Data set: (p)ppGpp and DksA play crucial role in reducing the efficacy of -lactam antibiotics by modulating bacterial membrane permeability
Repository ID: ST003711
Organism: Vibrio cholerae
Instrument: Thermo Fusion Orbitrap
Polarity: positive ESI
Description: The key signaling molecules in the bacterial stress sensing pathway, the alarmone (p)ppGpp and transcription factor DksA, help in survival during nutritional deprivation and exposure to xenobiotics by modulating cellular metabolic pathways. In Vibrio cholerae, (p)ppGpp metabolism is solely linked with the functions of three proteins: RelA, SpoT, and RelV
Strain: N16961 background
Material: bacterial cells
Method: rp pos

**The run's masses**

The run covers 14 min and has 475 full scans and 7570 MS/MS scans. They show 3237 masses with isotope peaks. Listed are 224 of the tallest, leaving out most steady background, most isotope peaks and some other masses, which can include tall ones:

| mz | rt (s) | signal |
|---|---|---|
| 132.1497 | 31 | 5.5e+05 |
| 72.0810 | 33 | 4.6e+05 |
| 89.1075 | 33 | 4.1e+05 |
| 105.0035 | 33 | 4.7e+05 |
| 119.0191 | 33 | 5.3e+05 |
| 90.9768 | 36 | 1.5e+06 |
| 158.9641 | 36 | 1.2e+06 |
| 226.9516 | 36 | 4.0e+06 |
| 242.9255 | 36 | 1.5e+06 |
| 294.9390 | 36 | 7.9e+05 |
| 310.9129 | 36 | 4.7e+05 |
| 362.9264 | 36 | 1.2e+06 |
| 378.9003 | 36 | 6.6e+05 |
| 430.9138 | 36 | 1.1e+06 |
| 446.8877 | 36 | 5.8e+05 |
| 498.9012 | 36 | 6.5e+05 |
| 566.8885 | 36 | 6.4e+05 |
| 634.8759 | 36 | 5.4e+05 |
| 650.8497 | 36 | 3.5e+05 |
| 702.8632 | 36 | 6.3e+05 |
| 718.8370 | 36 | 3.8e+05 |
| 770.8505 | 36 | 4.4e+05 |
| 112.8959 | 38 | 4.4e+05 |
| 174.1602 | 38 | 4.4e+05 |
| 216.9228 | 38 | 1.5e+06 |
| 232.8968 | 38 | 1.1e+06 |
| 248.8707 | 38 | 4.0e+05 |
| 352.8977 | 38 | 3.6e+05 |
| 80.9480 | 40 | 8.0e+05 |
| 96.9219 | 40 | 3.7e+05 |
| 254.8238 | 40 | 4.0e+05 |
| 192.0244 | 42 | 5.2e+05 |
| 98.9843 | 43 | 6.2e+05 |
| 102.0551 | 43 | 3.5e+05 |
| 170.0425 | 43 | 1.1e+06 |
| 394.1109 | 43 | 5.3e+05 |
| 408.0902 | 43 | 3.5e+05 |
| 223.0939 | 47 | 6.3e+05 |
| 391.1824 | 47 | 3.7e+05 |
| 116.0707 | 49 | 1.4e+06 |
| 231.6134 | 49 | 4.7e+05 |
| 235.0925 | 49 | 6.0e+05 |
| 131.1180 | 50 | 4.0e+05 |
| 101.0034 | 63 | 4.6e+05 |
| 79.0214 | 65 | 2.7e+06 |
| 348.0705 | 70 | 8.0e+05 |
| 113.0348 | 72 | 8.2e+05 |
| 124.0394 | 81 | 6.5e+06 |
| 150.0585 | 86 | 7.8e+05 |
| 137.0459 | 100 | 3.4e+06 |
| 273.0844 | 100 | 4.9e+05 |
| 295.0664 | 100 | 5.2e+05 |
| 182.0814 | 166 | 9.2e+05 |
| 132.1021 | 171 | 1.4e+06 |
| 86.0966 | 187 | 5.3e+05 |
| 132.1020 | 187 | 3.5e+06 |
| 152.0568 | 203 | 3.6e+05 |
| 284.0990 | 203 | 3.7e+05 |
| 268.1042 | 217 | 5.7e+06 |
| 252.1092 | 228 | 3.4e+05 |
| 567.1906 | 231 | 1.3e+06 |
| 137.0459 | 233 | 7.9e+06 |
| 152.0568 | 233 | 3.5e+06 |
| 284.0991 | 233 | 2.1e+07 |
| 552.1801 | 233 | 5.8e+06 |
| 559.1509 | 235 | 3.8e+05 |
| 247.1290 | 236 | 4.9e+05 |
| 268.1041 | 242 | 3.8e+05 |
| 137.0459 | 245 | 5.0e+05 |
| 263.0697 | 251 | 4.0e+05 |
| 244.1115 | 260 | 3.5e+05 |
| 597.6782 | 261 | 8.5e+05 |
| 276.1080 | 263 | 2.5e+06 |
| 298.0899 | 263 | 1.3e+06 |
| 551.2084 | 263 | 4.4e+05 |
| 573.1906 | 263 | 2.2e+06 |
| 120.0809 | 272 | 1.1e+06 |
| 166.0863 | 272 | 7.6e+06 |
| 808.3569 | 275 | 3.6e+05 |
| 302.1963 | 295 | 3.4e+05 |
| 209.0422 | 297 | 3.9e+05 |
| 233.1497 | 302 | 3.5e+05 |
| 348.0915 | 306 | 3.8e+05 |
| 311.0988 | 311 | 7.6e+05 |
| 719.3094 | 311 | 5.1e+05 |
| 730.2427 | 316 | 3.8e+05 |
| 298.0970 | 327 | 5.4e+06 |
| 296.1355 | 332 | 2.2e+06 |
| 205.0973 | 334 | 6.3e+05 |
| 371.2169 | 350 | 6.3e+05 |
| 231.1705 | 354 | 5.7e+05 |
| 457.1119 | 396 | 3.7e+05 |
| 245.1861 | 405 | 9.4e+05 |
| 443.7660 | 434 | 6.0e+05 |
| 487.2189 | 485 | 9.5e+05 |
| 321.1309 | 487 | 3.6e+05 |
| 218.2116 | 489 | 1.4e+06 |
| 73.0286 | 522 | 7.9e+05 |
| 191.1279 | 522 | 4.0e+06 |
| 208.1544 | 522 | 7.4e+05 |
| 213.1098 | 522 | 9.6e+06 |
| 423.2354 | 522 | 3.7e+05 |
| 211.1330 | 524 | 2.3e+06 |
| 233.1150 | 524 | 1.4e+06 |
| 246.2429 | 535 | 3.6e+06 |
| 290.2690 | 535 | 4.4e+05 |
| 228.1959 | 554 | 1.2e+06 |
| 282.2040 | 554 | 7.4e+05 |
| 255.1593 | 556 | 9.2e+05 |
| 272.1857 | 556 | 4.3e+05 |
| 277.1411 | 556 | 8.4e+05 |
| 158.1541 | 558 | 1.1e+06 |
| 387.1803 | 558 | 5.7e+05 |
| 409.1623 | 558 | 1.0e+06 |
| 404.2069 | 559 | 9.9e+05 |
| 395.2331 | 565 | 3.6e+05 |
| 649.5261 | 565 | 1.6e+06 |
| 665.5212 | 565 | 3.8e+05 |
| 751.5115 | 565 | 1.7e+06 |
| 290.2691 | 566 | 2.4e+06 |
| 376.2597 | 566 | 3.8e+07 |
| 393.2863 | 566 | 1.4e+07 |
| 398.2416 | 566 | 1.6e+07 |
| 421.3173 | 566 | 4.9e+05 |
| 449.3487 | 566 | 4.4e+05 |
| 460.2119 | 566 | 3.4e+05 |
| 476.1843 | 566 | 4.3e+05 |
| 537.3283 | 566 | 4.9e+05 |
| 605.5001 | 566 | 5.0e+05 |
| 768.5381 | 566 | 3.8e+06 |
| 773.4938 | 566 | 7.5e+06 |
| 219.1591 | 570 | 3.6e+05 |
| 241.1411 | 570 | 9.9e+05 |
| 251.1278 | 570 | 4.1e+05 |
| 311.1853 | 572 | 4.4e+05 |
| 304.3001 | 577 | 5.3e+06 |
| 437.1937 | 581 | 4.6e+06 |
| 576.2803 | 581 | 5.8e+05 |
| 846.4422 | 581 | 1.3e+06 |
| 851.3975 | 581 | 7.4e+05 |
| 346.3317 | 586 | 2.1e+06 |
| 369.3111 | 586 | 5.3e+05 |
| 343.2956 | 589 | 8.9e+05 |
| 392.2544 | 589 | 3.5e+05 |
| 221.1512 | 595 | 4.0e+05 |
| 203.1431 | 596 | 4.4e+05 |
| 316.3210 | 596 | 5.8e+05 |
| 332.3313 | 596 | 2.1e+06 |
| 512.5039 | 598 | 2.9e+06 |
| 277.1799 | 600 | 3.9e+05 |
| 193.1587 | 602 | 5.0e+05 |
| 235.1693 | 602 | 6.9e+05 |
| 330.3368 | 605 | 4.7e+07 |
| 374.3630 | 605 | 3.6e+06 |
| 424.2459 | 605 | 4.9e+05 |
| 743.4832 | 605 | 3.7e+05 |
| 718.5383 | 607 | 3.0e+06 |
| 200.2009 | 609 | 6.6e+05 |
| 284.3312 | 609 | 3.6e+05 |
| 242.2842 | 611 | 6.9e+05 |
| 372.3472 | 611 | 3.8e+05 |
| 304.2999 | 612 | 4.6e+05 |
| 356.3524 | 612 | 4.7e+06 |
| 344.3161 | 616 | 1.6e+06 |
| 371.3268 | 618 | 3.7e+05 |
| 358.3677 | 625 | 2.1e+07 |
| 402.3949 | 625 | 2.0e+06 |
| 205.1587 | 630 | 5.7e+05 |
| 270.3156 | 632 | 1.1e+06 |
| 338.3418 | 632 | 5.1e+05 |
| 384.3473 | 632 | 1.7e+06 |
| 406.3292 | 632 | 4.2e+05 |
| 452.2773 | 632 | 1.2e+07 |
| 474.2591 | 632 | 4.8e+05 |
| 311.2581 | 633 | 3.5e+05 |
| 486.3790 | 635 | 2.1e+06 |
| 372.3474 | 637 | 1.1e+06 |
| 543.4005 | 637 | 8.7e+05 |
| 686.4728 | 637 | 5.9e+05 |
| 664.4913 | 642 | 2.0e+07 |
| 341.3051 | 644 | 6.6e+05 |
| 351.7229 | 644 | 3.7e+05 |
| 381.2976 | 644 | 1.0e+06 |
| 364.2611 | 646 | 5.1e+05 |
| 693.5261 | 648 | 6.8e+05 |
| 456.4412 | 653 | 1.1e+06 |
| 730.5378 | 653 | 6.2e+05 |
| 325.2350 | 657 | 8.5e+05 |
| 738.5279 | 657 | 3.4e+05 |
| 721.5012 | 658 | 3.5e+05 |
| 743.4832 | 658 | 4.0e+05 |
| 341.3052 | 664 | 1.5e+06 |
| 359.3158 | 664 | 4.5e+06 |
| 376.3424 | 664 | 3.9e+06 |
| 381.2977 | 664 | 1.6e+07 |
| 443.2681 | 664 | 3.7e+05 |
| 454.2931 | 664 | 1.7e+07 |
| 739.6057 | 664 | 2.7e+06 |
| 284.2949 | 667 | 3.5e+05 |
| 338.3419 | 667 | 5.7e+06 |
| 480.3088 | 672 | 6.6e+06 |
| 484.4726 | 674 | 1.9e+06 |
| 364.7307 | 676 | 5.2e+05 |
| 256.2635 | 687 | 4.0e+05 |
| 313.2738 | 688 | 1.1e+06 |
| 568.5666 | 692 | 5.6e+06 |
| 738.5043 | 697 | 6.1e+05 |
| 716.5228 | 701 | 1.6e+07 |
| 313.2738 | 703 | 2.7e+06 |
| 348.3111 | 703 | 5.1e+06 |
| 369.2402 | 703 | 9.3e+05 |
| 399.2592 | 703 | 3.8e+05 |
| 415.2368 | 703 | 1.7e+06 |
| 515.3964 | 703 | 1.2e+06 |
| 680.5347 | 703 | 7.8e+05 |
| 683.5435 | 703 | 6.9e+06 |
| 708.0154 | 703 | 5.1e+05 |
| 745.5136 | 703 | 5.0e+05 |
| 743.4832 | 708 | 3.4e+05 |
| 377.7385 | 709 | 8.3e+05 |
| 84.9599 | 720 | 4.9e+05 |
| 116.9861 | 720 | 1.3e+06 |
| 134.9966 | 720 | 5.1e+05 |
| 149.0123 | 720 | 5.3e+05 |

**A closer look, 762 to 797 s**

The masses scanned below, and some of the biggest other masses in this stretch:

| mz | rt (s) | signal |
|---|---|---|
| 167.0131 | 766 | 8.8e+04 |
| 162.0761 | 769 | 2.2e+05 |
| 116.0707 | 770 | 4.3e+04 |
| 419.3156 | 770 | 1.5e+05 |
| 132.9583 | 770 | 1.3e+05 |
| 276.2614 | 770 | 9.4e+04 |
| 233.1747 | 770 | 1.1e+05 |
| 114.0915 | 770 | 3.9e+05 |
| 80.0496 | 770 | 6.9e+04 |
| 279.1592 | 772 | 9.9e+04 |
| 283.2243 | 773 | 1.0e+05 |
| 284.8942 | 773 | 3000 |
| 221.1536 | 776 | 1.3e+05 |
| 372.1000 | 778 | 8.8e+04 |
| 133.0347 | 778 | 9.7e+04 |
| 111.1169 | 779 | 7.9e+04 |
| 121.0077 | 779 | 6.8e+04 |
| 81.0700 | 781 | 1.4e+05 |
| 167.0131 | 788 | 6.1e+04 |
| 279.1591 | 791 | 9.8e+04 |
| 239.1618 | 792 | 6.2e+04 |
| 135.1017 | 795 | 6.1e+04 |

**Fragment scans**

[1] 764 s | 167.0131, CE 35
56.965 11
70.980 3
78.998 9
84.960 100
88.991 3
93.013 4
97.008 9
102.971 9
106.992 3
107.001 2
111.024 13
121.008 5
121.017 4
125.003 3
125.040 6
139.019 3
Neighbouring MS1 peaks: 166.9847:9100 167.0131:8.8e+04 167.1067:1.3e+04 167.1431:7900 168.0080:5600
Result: Probably not a sample metabolite as such: calcium adduct ion, CaC5H7N2O2+. Confidence 0.70.

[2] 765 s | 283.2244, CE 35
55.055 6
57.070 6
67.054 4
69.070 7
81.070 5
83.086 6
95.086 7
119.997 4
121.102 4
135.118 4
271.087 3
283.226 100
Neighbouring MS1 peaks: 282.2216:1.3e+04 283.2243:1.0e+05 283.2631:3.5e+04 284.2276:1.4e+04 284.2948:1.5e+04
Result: C15H32NaO3+; most likely C15H32O3 as [M+Na]+. No structure assigned. Another ion of the same compound would help confirm this. Confidence 0.90.
Annotated peaks: 283.226 C15H32NaO3+ precursor | 135.118 C10H15+ | 121.102 C9H13+ | 95.086 C7H11+ | 83.086 C6H11+ | 81.070 C6H9+ | 69.070 C5H9+ | 67.054 C5H7+ | 57.070 C4H9+ | 55.055 C4H7+

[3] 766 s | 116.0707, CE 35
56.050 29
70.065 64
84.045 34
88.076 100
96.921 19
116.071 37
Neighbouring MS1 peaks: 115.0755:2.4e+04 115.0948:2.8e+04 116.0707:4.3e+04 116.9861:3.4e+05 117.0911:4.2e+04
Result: C5H10NO2+; most likely C5H9NO2 as [M+H]+. No structure assigned. Confidence 0.72.
Annotated peaks: 116.071 C5H10NO2+ precursor | 88.076 C4H10NO+ | 84.045 C4H6NO+ | 70.065 C4H8N+ | 56.050 C3H6N+

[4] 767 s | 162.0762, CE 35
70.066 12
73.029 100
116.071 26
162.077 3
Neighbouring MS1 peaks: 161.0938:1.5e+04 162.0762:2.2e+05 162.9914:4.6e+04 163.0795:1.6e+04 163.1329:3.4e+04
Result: The ion is C6H12NO4+. Confidence 0.99.
Annotated peaks: 162.077 C6H12NO4+ precursor | 116.071 C5H10NO2+ | 73.029 C3H5O2+ | 70.066 C4H8N+

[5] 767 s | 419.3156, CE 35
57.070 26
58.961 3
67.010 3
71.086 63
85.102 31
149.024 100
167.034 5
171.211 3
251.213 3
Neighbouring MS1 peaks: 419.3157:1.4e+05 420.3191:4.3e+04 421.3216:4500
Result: Best formula C26H42O4 as [M+H]+; not identified further.
Annotated peaks: 167.034 C8H7O4+ | 149.024 C8H5O3+ | 85.102 C6H13+ | 71.086 C5H11+ | 57.070 C4H9+

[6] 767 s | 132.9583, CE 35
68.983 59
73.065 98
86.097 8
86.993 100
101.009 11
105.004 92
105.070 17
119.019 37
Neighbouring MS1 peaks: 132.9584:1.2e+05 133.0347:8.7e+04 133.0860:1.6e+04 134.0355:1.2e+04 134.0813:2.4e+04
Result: No annotation.

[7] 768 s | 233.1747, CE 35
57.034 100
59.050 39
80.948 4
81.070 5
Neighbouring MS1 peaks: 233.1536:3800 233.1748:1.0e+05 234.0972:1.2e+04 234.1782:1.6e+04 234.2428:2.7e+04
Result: The ion is C12H25O4+. Confidence 0.98.
Ranked candidates: C=CCOCC(C)OCC(C)OCC(C)O as [M+H]+ (0.05) | Tetrapropylene glycol, CC(O)COC(C)COC(C)COC(C)CO as [M+H-H2O]+ (0.05) | other (0.90)
Annotated peaks: 81.070 C6H9+ | 59.050 C3H7O+ | 57.034 C3H5O+

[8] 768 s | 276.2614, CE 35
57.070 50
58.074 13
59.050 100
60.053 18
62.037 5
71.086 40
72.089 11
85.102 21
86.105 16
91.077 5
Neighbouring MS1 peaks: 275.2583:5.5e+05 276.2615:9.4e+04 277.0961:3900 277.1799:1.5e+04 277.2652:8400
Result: C16H35O3+; most likely C16H34O3 as [M+H]+. No structure assigned. What was isolated is the M+1 isotope of that ion. Confidence 0.92.

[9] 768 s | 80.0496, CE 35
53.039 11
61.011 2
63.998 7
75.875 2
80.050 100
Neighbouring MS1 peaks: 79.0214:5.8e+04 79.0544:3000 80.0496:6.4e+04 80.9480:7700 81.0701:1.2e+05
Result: Tentative composition C5H6N+.

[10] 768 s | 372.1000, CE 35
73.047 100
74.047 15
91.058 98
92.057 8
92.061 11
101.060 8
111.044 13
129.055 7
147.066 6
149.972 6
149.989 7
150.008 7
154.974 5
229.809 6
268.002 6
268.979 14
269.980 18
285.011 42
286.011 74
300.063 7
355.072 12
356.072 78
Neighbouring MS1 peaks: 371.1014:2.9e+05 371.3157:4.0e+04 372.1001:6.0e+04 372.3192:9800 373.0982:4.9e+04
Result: By mass alone: 147.066 C6H11O4+, 129.055 C6H9O3+, 111.044 C6H7O2+, 101.060 C5H9O2+.

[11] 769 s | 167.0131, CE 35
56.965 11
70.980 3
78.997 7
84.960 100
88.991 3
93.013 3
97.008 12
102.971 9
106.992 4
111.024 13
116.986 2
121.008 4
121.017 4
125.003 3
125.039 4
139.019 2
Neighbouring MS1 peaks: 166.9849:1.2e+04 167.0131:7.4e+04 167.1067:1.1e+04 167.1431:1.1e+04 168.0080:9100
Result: Probably not a sample metabolite as such: calcium adduct ion, CaC5H7N2O2+. Confidence 0.70.

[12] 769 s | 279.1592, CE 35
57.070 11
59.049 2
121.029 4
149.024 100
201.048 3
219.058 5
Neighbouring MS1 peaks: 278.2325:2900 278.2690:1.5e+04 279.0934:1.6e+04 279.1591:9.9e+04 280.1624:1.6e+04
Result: Likely Dibutyl phthalate, CCCCOC(=O)c1ccccc1C(=O)OCCCC or a close isomer (C16H22O4, [M+H]+). Confidence 0.82. Likely class: Benzene and substituted derivatives.
Annotated peaks: 149.024 C8H5O3+ | 121.029 C7H5O2+ | 57.070 C4H9+

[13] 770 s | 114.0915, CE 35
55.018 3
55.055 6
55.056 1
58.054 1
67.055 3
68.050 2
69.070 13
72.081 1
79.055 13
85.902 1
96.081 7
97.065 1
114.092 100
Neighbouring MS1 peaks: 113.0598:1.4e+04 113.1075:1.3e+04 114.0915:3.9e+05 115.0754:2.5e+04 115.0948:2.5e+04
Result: The ion is C6H12NO+. Confidence 1.00.
Annotated peaks: 114.092 C6H12NO+ precursor | 97.065 C6H9O+ | 96.081 C6H10N+ | 79.055 C6H7+ | 72.081 C4H10N+ | 69.070 C5H9+ | 68.050 C4H6N+ | 67.055 C5H7+ | 55.055 C4H7+ | 55.018 C3H3O+

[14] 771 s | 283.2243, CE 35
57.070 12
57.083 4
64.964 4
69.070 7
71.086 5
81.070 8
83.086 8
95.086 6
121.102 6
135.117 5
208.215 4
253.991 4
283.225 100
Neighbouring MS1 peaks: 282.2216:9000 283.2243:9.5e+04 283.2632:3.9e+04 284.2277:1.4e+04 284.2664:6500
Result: C15H32NaO3+; most likely C15H32O3 as [M+Na]+. No structure assigned. Confidence 0.90. Likely class: Organooxygen compounds. Another ion of the same compound would help confirm this.
Annotated peaks: 283.225 C15H32NaO3+ precursor | 135.117 C10H15+ | 121.102 C9H13+ | 95.086 C7H11+ | 83.086 C6H11+ | 81.070 C6H9+ | 71.086 C5H11+ | 69.070 C5H9+ | 57.070 C4H9+

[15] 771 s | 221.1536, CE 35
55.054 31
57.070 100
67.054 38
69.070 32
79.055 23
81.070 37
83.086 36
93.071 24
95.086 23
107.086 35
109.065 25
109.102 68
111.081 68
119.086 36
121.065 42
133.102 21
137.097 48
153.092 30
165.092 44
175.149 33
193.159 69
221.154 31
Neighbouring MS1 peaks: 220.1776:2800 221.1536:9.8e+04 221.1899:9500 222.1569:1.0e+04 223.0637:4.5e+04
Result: The ion is C14H21O2+. Confidence 1.00.
Annotated peaks: 221.154 C14H21O2+ precursor | 193.159 C13H21O+ | 175.149 C13H19+ | 165.092 C10H13O2+ | 153.092 C9H13O2+ | 137.097 C9H13O+ | 133.102 C10H13+ | 121.065 C8H9O+ | 119.086 C9H11+ | 111.081 C7H11O+ | 109.102 C8H13+ | 109.065 C7H9O+ | 107.086 C8H11+ | 95.086 C7H11+ | 93.071 C7H9+ | 83.086 C6H11+ | 81.070 C6H9+ | 79.055 C6H7+ | 69.070 C5H9+ | 67.054 C5H7+ | 57.070 C4H9+ | 55.054 C4H7+

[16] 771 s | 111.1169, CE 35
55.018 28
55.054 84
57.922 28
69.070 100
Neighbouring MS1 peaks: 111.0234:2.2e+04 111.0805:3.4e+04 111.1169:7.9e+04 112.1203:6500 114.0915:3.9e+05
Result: The ion is C8H15+. Confidence 1.00.
Annotated peaks: 69.070 C5H9+ | 55.054 C4H7+

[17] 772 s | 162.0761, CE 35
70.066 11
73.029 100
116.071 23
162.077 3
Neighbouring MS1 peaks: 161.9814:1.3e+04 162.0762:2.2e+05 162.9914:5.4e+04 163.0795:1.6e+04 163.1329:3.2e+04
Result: The ion is C6H12NO4+. Confidence 0.99.
Annotated peaks: 162.077 C6H12NO4+ precursor | 116.071 C5H10NO2+ | 73.029 C3H5O2+ | 70.066 C4H8N+

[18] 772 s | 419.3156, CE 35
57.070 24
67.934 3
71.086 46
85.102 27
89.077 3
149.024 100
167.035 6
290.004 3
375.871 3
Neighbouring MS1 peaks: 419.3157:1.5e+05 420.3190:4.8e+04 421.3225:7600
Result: Best formula C26H42O4 as [M+H]+; not identified further.
Annotated peaks: 167.035 C8H7O4+ | 149.024 C8H5O3+ | 85.102 C6H13+ | 71.086 C5H11+ | 57.070 C4H9+

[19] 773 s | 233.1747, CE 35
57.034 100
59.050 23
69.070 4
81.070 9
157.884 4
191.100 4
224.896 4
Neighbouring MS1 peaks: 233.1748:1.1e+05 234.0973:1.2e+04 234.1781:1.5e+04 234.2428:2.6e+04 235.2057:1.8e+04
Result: The ion is C12H25O4+. Confidence 0.98.
Ranked candidates: C=CCOCC(C)OCC(C)OCC(C)O as [M+H]+ (0.05) | Tetrapropylene glycol, CC(O)COC(C)COC(C)COC(C)CO as [M+H-H2O]+ (0.05) | other (0.90)
Annotated peaks: 81.070 C6H9+ | 59.050 C3H7O+ | 57.034 C3H5O+

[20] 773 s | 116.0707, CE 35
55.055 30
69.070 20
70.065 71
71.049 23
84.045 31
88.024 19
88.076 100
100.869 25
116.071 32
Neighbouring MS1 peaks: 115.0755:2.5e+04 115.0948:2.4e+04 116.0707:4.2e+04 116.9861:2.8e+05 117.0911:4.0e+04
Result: The ion is C5H10NO2+. Confidence 0.99.
Annotated peaks: 116.071 C5H10NO2+ precursor | 88.076 C4H10NO+ | 84.045 C4H6NO+ | 71.049 C4H7O+ | 70.065 C4H8N+ | 55.055 C4H7+

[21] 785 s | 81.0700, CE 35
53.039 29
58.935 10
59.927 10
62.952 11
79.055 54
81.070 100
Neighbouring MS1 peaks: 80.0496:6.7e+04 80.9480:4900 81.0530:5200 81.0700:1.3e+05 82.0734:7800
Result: The ion is C6H9+.

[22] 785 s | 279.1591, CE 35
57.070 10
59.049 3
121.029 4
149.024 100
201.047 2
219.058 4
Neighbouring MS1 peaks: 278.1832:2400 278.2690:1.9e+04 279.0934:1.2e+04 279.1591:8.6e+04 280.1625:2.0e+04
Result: Likely Dibutyl phthalate, CCCCOC(=O)c1ccccc1C(=O)OCCCC or a close isomer (C16H22O4, [M+H]+). Confidence 0.82. Likely class: Benzene and substituted derivatives.
Annotated peaks: 149.024 C8H5O3+ | 121.029 C7H5O2+ | 57.070 C4H9+

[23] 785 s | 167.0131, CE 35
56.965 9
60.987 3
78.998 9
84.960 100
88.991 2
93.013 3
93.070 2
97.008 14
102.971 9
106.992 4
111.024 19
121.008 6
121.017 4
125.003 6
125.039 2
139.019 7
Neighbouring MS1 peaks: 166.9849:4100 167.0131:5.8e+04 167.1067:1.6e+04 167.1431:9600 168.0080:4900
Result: Probably not a sample metabolite as such: calcium adduct ion, CaC5H7N2O2+. Confidence 0.70.

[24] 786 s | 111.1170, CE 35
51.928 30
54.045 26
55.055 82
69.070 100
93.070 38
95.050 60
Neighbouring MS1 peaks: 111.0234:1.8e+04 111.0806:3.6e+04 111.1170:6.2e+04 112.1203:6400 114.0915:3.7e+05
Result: The ion is C8H15+. A better scan would help confirm this. Confidence 0.98.
Annotated peaks: 69.070 C5H9+ | 55.055 C4H7+

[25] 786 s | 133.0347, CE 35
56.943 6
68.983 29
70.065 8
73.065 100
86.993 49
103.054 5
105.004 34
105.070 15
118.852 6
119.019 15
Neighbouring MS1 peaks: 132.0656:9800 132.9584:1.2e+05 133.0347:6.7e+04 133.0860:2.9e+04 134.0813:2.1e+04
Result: Probably not a sample metabolite as such: magnesium adduct ion, MgC3H9O4+. Confidence 0.97. The spectrum may be mixed.

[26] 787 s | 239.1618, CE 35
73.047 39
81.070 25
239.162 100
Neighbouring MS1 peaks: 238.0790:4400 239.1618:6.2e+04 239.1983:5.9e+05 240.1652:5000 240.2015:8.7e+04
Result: Reads as siloxane background ion. A better scan would help confirm this. Confidence 0.93. The spectrum may be mixed.

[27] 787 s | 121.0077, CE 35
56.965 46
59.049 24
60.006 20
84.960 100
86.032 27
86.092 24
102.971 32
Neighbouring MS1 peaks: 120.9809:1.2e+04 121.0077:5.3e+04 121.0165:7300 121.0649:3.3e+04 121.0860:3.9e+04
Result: Reads as inorganic or metal-containing ion. Confidence 0.80. The spectrum may be mixed.

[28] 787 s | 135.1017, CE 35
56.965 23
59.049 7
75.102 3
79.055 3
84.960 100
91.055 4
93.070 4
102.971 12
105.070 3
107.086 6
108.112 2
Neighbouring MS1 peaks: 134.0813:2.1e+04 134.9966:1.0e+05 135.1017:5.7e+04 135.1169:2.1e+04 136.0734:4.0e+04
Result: Tentative composition C6H15O3+. Some main peaks are unassigned, so the spectrum may be mixed. The spectrum may be mixed.

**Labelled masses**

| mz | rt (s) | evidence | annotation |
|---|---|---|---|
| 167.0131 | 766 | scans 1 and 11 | probably a calcium adduct ion |
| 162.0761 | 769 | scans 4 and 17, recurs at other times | C6H12NO4+ (perhaps background, or a peak's tail) |
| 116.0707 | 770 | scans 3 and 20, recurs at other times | probably C5H9NO2 [M+H]+ (perhaps background, or a peak's tail) |
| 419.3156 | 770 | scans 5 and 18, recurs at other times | probably C26H42O4 [M+H]+ (perhaps background, or a peak's tail) |
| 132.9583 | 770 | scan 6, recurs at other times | not assigned (perhaps background, or a peak's tail) |
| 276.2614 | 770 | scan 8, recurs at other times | perhaps an isotope peak of C16H35O3+ (perhaps background, or a peak's tail) |
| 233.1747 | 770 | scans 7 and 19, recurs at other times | C12H25O4+ (perhaps background, or a peak's tail) |
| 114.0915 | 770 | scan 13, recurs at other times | C6H12NO+ (perhaps background, or a peak's tail) |
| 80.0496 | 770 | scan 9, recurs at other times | tentatively C5H6N+ (perhaps background, or a peak's tail) |
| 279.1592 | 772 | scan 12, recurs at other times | likely Dibutyl phthalate or an isomer, C16H22O4 [M+H]+, usually a lab contaminant (perhaps background, or a peak's tail) |
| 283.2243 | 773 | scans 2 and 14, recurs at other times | probably C15H32O3 [M+Na]+ (perhaps background, or a peak's tail) |
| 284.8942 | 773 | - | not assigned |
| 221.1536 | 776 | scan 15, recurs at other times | C14H21O2+ (perhaps background, or a peak's tail) |
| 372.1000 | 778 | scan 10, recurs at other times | not assigned (perhaps background, or a peak's tail) |
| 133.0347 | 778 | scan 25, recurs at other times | probably a magnesium adduct ion (perhaps background, or a peak's tail) |
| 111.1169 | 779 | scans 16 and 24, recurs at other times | C8H15+ (perhaps background, or a peak's tail) |
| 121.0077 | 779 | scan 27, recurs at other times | probably an inorganic or metal-containing ion (perhaps background, or a peak's tail) |
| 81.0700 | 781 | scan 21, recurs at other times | probably C6H9+ (perhaps background, or a peak's tail) |
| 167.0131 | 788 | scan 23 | probably a calcium adduct ion |
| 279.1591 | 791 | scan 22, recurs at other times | likely Dibutyl phthalate or an isomer, C16H22O4 [M+H]+, usually a lab contaminant (perhaps background, or a peak's tail) |
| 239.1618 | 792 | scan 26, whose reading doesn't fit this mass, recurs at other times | not assigned (perhaps background, or a peak's tail) |
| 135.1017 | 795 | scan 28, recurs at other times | tentatively C6H15O3+ (the spectrum may be mixed) (perhaps background, or a peak's tail) |